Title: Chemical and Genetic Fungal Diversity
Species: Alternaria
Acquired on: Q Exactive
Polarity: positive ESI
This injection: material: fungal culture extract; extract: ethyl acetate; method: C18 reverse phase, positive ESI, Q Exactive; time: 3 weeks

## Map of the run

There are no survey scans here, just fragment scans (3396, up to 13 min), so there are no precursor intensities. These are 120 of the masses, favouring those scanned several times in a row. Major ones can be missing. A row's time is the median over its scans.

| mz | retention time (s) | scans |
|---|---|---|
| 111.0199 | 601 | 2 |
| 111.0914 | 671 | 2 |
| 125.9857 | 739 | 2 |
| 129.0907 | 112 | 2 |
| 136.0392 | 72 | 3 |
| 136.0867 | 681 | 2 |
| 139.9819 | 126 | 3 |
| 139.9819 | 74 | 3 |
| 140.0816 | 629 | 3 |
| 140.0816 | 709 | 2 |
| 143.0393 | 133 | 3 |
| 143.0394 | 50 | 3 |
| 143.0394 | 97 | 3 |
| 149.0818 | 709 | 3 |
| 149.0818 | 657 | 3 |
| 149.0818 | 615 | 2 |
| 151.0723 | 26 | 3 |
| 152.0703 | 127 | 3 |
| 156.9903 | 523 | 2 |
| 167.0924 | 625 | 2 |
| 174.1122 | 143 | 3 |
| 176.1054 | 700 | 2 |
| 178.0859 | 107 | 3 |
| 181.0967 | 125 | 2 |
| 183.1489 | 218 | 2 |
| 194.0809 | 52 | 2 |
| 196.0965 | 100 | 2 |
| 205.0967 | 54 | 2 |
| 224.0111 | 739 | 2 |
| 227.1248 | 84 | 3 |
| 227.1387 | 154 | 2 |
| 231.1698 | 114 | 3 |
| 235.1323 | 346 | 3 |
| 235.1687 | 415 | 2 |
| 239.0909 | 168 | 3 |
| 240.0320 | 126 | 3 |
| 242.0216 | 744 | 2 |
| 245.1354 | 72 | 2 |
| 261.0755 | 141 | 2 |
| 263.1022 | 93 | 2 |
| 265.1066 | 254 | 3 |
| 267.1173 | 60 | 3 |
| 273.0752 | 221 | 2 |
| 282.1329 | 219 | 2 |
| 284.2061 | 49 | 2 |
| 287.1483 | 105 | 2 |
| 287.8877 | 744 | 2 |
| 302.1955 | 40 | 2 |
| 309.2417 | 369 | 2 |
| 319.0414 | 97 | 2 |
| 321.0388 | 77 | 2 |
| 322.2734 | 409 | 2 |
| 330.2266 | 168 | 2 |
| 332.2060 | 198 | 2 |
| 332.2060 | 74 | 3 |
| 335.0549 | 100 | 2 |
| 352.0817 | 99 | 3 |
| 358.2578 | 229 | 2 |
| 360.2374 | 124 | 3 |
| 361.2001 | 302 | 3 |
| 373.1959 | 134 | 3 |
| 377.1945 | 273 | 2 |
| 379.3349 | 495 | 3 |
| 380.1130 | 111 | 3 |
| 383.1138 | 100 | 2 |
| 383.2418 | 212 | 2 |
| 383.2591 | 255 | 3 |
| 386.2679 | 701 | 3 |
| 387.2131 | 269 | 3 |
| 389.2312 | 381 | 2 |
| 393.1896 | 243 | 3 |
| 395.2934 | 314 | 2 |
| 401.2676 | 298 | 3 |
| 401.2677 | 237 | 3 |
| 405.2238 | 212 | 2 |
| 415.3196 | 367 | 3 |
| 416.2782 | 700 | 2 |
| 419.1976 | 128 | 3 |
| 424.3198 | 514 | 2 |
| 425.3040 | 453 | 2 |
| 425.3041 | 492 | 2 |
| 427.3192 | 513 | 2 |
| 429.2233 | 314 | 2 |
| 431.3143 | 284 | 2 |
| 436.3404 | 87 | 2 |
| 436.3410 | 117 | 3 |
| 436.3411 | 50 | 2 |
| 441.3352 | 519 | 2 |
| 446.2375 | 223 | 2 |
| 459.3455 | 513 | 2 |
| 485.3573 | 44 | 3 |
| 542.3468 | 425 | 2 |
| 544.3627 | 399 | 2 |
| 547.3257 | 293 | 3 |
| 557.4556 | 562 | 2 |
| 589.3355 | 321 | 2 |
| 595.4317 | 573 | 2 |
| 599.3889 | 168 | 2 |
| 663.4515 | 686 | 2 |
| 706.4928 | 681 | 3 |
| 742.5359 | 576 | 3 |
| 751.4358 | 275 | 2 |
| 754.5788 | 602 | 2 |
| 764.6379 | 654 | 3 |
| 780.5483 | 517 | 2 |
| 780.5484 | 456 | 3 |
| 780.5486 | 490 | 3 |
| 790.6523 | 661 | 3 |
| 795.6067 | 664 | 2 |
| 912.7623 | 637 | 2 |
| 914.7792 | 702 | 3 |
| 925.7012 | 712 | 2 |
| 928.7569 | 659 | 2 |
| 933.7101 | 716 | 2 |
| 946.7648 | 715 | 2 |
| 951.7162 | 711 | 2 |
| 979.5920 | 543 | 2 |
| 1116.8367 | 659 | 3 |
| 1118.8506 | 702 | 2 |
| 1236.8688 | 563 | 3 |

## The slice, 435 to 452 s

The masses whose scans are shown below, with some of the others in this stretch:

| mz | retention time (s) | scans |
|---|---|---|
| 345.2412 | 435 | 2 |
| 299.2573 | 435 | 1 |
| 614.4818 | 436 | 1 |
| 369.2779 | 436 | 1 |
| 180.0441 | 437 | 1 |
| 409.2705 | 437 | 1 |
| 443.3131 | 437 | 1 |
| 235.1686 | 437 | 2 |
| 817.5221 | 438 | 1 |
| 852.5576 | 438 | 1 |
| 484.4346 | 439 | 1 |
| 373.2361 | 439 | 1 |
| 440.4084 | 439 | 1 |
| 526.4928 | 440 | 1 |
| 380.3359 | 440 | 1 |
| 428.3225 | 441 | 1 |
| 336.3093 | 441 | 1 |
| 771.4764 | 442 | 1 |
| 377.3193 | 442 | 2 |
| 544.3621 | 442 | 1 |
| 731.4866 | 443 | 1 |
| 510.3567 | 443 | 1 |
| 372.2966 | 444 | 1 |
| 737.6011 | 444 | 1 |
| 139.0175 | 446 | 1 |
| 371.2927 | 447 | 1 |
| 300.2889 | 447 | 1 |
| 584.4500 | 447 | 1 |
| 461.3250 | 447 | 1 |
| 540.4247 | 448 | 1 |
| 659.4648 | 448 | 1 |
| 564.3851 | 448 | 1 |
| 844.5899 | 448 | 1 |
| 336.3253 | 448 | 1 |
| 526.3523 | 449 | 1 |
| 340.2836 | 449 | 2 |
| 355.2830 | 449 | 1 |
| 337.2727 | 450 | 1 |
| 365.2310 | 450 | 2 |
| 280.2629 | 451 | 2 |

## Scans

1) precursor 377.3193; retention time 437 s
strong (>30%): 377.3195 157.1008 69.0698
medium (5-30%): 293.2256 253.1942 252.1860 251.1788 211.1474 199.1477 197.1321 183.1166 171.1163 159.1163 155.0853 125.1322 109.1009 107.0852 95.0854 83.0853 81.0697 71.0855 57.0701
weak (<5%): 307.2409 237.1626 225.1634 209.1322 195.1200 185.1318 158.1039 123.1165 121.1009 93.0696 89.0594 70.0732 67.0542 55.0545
The ion is C28H41+. Confidence 1.00. Likely class: Steroids and steroid derivatives.
Peak assignments: 377.3195 C28H41+ precursor; 293.2256 C22H29+; 253.1942 C19H25+; 252.1860 C19H24+•; 251.1788 C19H23+; 211.1474 C16H19+; 199.1477 C15H19+; 197.1321 C15H17+; 183.1166 C14H15+; 171.1163 C13H15+; 159.1163 C12H15+; 157.1008 C12H13+; 155.0853 C12H11+; 125.1322 C9H17+; 123.1165 C9H15+; 109.1009 C8H13+; 107.0852 C8H11+; 95.0854 C7H11+; 83.0853 C6H11+; 81.0697 C6H9+; 71.0855 C5H11+; 69.0698 C5H9+; 67.0542 C5H7+; 57.0701 C4H9+

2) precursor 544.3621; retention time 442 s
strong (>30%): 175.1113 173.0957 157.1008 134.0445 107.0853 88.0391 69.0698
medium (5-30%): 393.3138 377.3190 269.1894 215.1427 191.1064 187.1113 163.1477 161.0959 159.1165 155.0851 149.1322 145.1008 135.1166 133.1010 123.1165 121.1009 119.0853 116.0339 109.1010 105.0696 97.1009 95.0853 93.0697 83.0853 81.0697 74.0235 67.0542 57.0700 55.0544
Likely formula C32H49NO6 ([M+H]+, ion C32H50NO6+). Confidence 0.91.
Peak assignments: 393.3138 C28H41O+; 377.3190 C28H41+; 269.1894 C19H25O+; 215.1427 C15H19O+; 191.1064 C12H15O2+; 187.1113 C13H15O+; 175.1113 C12H15O+; 173.0957 C12H13O+; 163.1477 C12H19+; 161.0959 C11H13O+; 159.1165 C12H15+; 157.1008 C12H13+; 155.0851 C12H11+; 149.1322 C11H17+; 145.1008 C11H13+; 135.1166 C10H15+; 134.0445 C4H8NO4+; 123.1165 C9H15+; 119.0853 C9H11+; 116.0339 C4H6NO3+; 109.1010 C8H13+; 107.0853 C8H11+; 105.0696 C8H9+; 97.1009 C7H13+; 95.0853 C7H11+; 93.0697 C7H9+; 88.0391 C3H6NO2+; 83.0853 C6H11+; 81.0697 C6H9+; 74.0235 C2H4NO2+; 69.0698 C5H9+; 67.0542 C5H7+; 57.0700 C4H9+; 55.0544 C4H7+

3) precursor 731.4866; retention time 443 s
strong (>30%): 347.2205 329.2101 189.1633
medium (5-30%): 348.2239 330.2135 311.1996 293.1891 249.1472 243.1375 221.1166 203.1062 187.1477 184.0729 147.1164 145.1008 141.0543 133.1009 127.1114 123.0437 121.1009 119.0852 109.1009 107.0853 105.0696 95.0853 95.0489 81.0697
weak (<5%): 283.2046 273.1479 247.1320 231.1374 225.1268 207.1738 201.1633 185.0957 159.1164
Ranked ion formulas (unconfirmed): C46H67O7+ 0.65. If right, neutral C46H66O7, [M+H]+. If C46H67O7+: fragment formulas: 347.2205 C21H31O4+, 329.2101 C21H29O3+, 311.1996 C21H27O2+, 293.1891 C21H25O+, 283.2046 C20H27O+, 273.1479 C17H21O3+, 249.1472 C15H21O3+, 247.1320 C15H19O3+, 243.1375 C16H19O2+, 231.1374 C15H19O2+, 225.1268 C16H17O+, 221.1166 C13H17O3+, 203.1062 C13H15O2+, 201.1633 C15H21+, 189.1633 C14H21+, 187.1477 C14H19+, 185.0957 C13H13O+, 147.1164 C11H15+, 145.1008 C11H13+, 141.0543 C7H9O3+, 127.1114 C8H15O+, 123.0437 C7H7O2+, 119.0852 C9H11+, 109.1009 C8H13+, 107.0853 C8H11+, 105.0696 C8H9+, 95.0853 C7H11+, 95.0489 C6H7O+, 81.0697 C6H9+.

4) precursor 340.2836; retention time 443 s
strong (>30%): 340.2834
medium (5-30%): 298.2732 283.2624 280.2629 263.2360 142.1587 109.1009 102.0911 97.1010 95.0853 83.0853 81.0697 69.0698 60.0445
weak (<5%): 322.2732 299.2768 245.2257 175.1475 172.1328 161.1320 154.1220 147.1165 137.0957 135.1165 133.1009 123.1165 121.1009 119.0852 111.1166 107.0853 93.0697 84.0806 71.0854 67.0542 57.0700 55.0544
The ion is C20H38NO3+. Confidence 1.00.
Peak assignments: 340.2834 C20H38NO3+ precursor; 322.2732 C20H36NO2+; 298.2732 C18H36NO2+; 283.2624 C18H35O2+; 280.2629 C18H34NO+; 263.2360 C18H31O+; 245.2257 C18H29+; 175.1475 C13H19+; 172.1328 C9H18NO2+; 161.1320 C12H17+; 154.1220 C9H16NO+; 147.1165 C11H15+; 142.1587 C9H20N+; 137.0957 C9H13O+; 135.1165 C10H15+; 123.1165 C9H15+; 119.0852 C9H11+; 111.1166 C8H15+; 109.1009 C8H13+; 107.0853 C8H11+; 102.0911 C5H12NO+; 97.1010 C7H13+; 95.0853 C7H11+; 93.0697 C7H9+; 84.0806 C5H10N+; 83.0853 C6H11+; 81.0697 C6H9+; 71.0854 C5H11+; 69.0698 C5H9+; 67.0542 C5H7+; 60.0445 C2H6NO+; 57.0700 C4H9+; 55.0544 C4H7+

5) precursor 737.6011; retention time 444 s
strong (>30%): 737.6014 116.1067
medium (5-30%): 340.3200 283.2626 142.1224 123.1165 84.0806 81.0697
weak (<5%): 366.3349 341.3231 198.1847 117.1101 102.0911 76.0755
Ranked ion formulas (unconfirmed): C43H81N2O7+ 0.66. If C43H81N2O7+: peaks explained: 340.3200 C21H42NO2+, 283.2626 C18H35O2+, 142.1224 C8H16NO+, 123.1165 C9H15+, 116.1067 C6H14NO+, 102.0911 C5H12NO+, 84.0806 C5H10N+, 81.0697 C6H9+.

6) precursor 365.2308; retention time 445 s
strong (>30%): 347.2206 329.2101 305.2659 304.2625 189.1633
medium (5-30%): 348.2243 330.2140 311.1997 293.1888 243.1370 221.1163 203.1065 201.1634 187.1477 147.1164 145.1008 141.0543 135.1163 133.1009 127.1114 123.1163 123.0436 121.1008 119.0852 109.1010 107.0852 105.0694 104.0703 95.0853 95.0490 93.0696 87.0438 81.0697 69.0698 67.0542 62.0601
Likely formula C21H32O5 ([M+H]+, ion C21H33O5+). This scan alone may not settle the call. Confidence 0.84.
Peak assignments: 347.2206 C21H31O4+; 329.2101 C21H29O3+; 311.1997 C21H27O2+; 293.1888 C21H25O+; 221.1163 C13H17O3+; 203.1065 C13H15O2+; 201.1634 C15H21+; 189.1633 C14H21+; 187.1477 C14H19+; 147.1164 C11H15+; 145.1008 C11H13+; 141.0543 C7H9O3+; 135.1163 C10H15+; 127.1114 C8H15O+; 123.1163 C9H15+; 123.0436 C7H7O2+; 119.0852 C9H11+; 109.1010 C8H13+; 107.0852 C8H11+; 105.0694 C8H9+; 95.0853 C7H11+; 95.0490 C6H7O+; 93.0696 C7H9+; 87.0438 C4H7O2+; 81.0697 C6H9+; 69.0698 C5H9+; 67.0542 C5H7+

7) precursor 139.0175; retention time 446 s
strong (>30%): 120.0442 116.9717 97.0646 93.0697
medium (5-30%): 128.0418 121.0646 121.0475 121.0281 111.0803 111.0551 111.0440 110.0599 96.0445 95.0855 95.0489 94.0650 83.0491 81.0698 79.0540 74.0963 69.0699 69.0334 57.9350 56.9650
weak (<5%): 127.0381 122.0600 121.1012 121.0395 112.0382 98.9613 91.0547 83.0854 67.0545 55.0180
No confident match or formula.

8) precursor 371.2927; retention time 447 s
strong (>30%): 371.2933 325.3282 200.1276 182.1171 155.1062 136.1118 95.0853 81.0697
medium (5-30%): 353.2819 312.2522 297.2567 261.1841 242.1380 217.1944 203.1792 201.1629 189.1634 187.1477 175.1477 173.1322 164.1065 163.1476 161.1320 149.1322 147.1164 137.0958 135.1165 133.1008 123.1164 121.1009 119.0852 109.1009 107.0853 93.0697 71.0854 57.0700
The ion is C25H39O2+. This scan alone may not settle the call. Confidence 0.94.
Peak assignments: 371.2933 C25H39O2+ precursor; 353.2819 C25H37O+; 297.2567 C22H33+; 261.1841 C17H25O2+; 217.1944 C16H25+; 203.1792 C15H23+; 201.1629 C15H21+; 189.1634 C14H21+; 187.1477 C14H19+; 175.1477 C13H19+; 173.1322 C13H17+; 163.1476 C12H19+; 161.1320 C12H17+; 155.1062 C9H15O2+; 149.1322 C11H17+; 147.1164 C11H15+; 137.0958 C9H13O+; 135.1165 C10H15+; 123.1164 C9H15+; 119.0852 C9H11+; 109.1009 C8H13+; 107.0853 C8H11+; 95.0853 C7H11+; 93.0697 C7H9+; 81.0697 C6H9+; 71.0854 C5H11+; 57.0700 C4H9+

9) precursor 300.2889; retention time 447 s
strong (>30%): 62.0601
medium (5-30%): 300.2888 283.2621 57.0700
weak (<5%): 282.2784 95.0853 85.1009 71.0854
[M+H]+, C18H37NO2, C(CCCCCCCCCCCC)CCC(=O)NCCO, Palmitoylethanolamide [level 2] Branching and double-bond position are not determined by this spectrum.
Peak assignments: 300.2888 C18H38NO2+ precursor; 283.2621 C18H35O2+; 282.2784 C18H36NO+; 95.0853 C7H11+; 85.1009 C6H13+; 71.0854 C5H11+; 62.0601 C2H8NO+; 57.0700 C4H9+

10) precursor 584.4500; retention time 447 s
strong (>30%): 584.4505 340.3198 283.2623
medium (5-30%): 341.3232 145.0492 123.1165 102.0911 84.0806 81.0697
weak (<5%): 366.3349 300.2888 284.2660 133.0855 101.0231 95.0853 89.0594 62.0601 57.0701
Likely formula C33H61NO7 ([M+H]+, ion C33H62NO7+). Confidence 0.93. Likely class: Fatty Acyls.
Peak assignments: 584.4505 C33H62NO7+ precursor; 366.3349 C23H44NO2+; 340.3198 C21H42NO2+; 283.2623 C18H35O2+; 145.0492 C6H9O4+; 123.1165 C9H15+; 102.0911 C5H12NO+; 84.0806 C5H10N+; 81.0697 C6H9+
Candidates for C33H61NO7 [M+H]+, with the chance of each: CCCCCCCCCCCCCCCC(=O)OCCN1C(C)(C)CC(OC(=O)CCC(=O)OCCO)CC1(C)C (in silico) 0.19; other 0.81

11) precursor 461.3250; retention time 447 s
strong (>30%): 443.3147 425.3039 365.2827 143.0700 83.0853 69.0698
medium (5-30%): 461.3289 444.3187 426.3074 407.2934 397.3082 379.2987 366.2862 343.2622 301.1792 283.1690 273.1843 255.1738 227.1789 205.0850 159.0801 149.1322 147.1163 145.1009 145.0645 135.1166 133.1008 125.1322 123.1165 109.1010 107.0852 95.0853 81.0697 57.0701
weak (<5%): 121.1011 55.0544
The ion is C28H45O5+. Confidence 0.99.
Peak assignments: 461.3289 C28H45O5+ precursor; 443.3147 C28H43O4+; 425.3039 C28H41O3+; 407.2934 C28H39O2+; 397.3082 C27H41O2+; 379.2987 C27H39O+; 365.2827 C26H37O+; 343.2622 C23H35O2+; 301.1792 C19H25O3+; 273.1843 C18H25O2+; 255.1738 C18H23O+; 227.1789 C17H23+; 205.0850 C12H13O3+; 159.0801 C11H11O+; 149.1322 C11H17+; 147.1163 C11H15+; 145.1009 C11H13+; 145.0645 C10H9O+; 143.0700 C7H11O3+; 135.1166 C10H15+; 125.1322 C9H17+; 123.1165 C9H15+; 109.1010 C8H13+; 107.0852 C8H11+; 95.0853 C7H11+; 83.0853 C6H11+; 81.0697 C6H9+; 69.0698 C5H9+; 57.0701 C4H9+; 55.0544 C4H7+

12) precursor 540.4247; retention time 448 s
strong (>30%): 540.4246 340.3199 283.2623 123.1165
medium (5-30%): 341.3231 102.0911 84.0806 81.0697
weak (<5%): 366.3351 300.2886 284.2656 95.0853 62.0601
The ion is C31H58NO6+. Confidence 0.99. Likely class: Fatty Acyls.
Peak assignments: 540.4246 C31H58NO6+ precursor; 366.3351 C23H44NO2+; 340.3199 C21H42NO2+; 283.2623 C18H35O2+; 123.1165 C9H15+; 102.0911 C5H12NO+; 84.0806 C5H10N+; 81.0697 C6H9+; 62.0601 C2H8NO+

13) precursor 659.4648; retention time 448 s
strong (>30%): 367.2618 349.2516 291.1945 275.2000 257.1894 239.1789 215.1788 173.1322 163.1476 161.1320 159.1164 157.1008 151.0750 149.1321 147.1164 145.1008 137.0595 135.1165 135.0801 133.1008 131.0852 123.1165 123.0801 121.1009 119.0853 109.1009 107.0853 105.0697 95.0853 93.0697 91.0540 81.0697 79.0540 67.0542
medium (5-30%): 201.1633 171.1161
Ranked ion formulas (unconfirmed): C43H63O5+ 0.77. If right, neutral C43H62O5, [M+H]+. If C43H63O5+: peaks explained: 367.2618 C25H35O2+, 349.2516 C25H33O+, 291.1945 C18H27O3+, 275.2000 C18H27O2+, 257.1894 C18H25O+, 239.1789 C18H23+, 215.1788 C16H23+, 201.1633 C15H21+, 173.1322 C13H17+, 171.1161 C13H15+, 163.1476 C12H19+, 161.1320 C12H17+, 159.1164 C12H15+, 157.1008 C12H13+, 151.0750 C9H11O2+, 149.1321 C11H17+, 147.1164 C11H15+, 145.1008 C11H13+, 137.0595 C8H9O2+, 135.1165 C10H15+, 135.0801 C9H11O+, 131.0852 C10H11+, 123.1165 C9H15+, 123.0801 C8H11O+, 119.0853 C9H11+, 109.1009 C8H13+, 107.0853 C8H11+, 105.0697 C8H9+, 95.0853 C7H11+, 93.0697 C7H9+, 91.0540 C7H7+, 81.0697 C6H9+, 79.0540 C6H7+, 67.0542 C5H7+.

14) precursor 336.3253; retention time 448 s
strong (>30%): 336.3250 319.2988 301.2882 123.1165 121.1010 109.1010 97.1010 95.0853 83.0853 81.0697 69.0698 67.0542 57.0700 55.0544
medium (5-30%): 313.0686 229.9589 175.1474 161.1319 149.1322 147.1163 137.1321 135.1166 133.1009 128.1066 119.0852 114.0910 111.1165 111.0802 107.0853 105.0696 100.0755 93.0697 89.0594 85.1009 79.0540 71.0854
Tentatively the lipid FA 22:2 amide (C22H41NO, [M+H]+). Confidence 0.91.
Peak assignments: 336.3250 C22H42NO+ precursor; 319.2988 C22H39O+; 301.2882 C22H37+; 175.1474 C13H19+; 161.1319 C12H17+; 149.1322 C11H17+; 147.1163 C11H15+; 137.1321 C10H17+; 135.1166 C10H15+; 128.1066 C7H14NO+; 123.1165 C9H15+; 119.0852 C9H11+; 114.0910 C6H12NO+; 111.1165 C8H15+; 111.0802 C7H11O+; 109.1010 C8H13+; 107.0853 C8H11+; 105.0696 C8H9+; 100.0755 C5H10NO+; 97.1010 C7H13+; 95.0853 C7H11+; 93.0697 C7H9+; 85.1009 C6H13+; 83.0853 C6H11+; 81.0697 C6H9+; 79.0540 C6H7+; 71.0854 C5H11+; 69.0698 C5H9+; 67.0542 C5H7+; 57.0700 C4H9+; 55.0544 C4H7+

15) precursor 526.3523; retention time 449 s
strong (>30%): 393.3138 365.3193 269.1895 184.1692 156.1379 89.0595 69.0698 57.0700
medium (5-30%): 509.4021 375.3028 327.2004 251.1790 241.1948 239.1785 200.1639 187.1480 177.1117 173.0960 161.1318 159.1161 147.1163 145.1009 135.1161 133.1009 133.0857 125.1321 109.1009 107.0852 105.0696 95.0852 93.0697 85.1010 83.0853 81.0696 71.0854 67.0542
Low-mass fragments fit 161.1318 C12H17+, 159.1161 C12H15+, 156.1379 C9H18NO+, 147.1163 C11H15+, 145.1009 C11H13+, 135.1161 C10H15+, 125.1321 C9H17+, 109.1009 C8H13+, 107.0852 C8H11+, 105.0696 C8H9+, 95.0852 C7H11+, 93.0697 C7H9+, 89.0595 C4H9O2+, 85.1010 C6H13+, 83.0853 C6H11+, 81.0696 C6H9+, 71.0854 C5H11+, 69.0698 C5H9+, 67.0542 C5H7+, 57.0700 C4H9+. Often a marker: 89.0595 (polyethylene glycol unit); isomers are possible.

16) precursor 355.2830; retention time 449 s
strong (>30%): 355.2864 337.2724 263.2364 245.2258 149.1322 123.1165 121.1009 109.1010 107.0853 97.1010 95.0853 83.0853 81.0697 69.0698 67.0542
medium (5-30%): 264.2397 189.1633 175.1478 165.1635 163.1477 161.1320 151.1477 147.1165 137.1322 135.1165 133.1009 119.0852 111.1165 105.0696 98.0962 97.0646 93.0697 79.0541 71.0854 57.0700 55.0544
Likely formula C21H38O4 ([M+H]+, ion C21H39O4+). Confidence 0.97.
Peak assignments: 355.2864 C21H39O4+ precursor; 337.2724 C21H37O3+; 263.2364 C18H31O+; 245.2258 C18H29+; 189.1633 C14H21+; 175.1478 C13H19+; 165.1635 C12H21+; 163.1477 C12H19+; 161.1320 C12H17+; 151.1477 C11H19+; 149.1322 C11H17+; 147.1165 C11H15+; 137.1322 C10H17+; 135.1165 C10H15+; 123.1165 C9H15+; 119.0852 C9H11+; 111.1165 C8H15+; 109.1010 C8H13+; 107.0853 C8H11+; 105.0696 C8H9+; 97.1010 C7H13+; 97.0646 C6H9O+; 95.0853 C7H11+; 93.0697 C7H9+; 83.0853 C6H11+; 81.0697 C6H9+; 79.0541 C6H7+; 71.0854 C5H11+; 69.0698 C5H9+; 67.0542 C5H7+; 57.0700 C4H9+; 55.0544 C4H7+

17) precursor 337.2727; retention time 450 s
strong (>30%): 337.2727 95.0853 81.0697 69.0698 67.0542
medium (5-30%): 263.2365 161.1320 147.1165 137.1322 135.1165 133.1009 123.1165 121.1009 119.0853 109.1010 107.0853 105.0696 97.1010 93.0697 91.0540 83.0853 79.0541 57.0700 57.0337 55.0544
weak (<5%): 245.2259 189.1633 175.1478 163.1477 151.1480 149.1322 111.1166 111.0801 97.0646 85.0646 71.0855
The ion is C21H37O3+. Confidence 1.00.
Peak assignments: 337.2727 C21H37O3+ precursor; 263.2365 C18H31O+; 245.2259 C18H29+; 175.1478 C13H19+; 163.1477 C12H19+; 161.1320 C12H17+; 151.1480 C11H19+; 149.1322 C11H17+; 147.1165 C11H15+; 137.1322 C10H17+; 135.1165 C10H15+; 123.1165 C9H15+; 119.0853 C9H11+; 111.1166 C8H15+; 111.0801 C7H11O+; 109.1010 C8H13+; 107.0853 C8H11+; 105.0696 C8H9+; 97.1010 C7H13+; 97.0646 C6H9O+; 95.0853 C7H11+; 93.0697 C7H9+; 91.0540 C7H7+; 85.0646 C5H9O+; 83.0853 C6H11+; 81.0697 C6H9+; 79.0541 C6H7+; 71.0855 C5H11+; 69.0698 C5H9+; 67.0542 C5H7+; 57.0700 C4H9+; 57.0337 C3H5O+; 55.0544 C4H7+

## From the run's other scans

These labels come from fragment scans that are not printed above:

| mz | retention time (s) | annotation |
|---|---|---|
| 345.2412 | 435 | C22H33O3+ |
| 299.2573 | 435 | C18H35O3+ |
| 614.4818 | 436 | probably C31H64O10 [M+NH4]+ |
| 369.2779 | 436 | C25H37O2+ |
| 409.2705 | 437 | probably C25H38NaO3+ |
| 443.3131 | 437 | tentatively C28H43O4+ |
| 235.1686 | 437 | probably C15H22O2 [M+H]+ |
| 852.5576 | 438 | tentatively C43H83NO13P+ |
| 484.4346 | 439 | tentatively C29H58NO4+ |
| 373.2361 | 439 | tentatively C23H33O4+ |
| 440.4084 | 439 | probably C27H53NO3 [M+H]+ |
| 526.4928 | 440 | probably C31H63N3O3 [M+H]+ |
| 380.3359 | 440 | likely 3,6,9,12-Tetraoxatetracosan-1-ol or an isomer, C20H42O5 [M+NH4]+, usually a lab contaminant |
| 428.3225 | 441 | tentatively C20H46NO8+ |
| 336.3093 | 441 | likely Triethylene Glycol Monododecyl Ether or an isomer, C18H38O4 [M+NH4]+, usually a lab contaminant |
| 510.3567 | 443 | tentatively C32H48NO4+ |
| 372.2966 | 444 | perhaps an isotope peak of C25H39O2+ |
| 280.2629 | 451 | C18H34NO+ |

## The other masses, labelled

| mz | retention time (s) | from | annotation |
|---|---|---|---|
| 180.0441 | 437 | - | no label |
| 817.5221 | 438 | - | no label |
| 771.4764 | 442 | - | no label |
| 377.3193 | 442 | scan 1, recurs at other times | C28H41+ (perhaps background, or a peak's tail) |
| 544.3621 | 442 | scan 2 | probably C32H49NO6 [M+H]+ |
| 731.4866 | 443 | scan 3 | no label |
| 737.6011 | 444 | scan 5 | no label |
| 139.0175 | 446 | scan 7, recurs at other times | no label (perhaps background, or a peak's tail) |
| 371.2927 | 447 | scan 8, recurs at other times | probably C25H39O2+ (perhaps background, or a peak's tail) |
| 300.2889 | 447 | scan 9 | putatively Palmitoylethanolamide or an isomer, C18H37NO2 [M+H]+ |
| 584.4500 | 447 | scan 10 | probably C33H61NO7 [M+H]+ |
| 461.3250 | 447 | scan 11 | C28H45O5+ |
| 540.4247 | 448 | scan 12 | C31H58NO6+ |
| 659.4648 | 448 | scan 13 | no label |
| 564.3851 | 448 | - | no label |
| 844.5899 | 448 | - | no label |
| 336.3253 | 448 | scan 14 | tentatively FA 22:2 amide, C22H41NO [M+H]+, usually a lab contaminant |
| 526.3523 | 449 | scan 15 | no label |
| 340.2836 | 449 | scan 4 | C20H38NO3+ |
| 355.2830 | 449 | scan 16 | probably C21H38O4 [M+H]+ |
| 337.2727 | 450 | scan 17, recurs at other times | C21H37O3+ (perhaps background, or a peak's tail) |
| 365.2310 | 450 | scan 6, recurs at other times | probably C21H32O5 [M+H]+ (perhaps background, or a peak's tail) |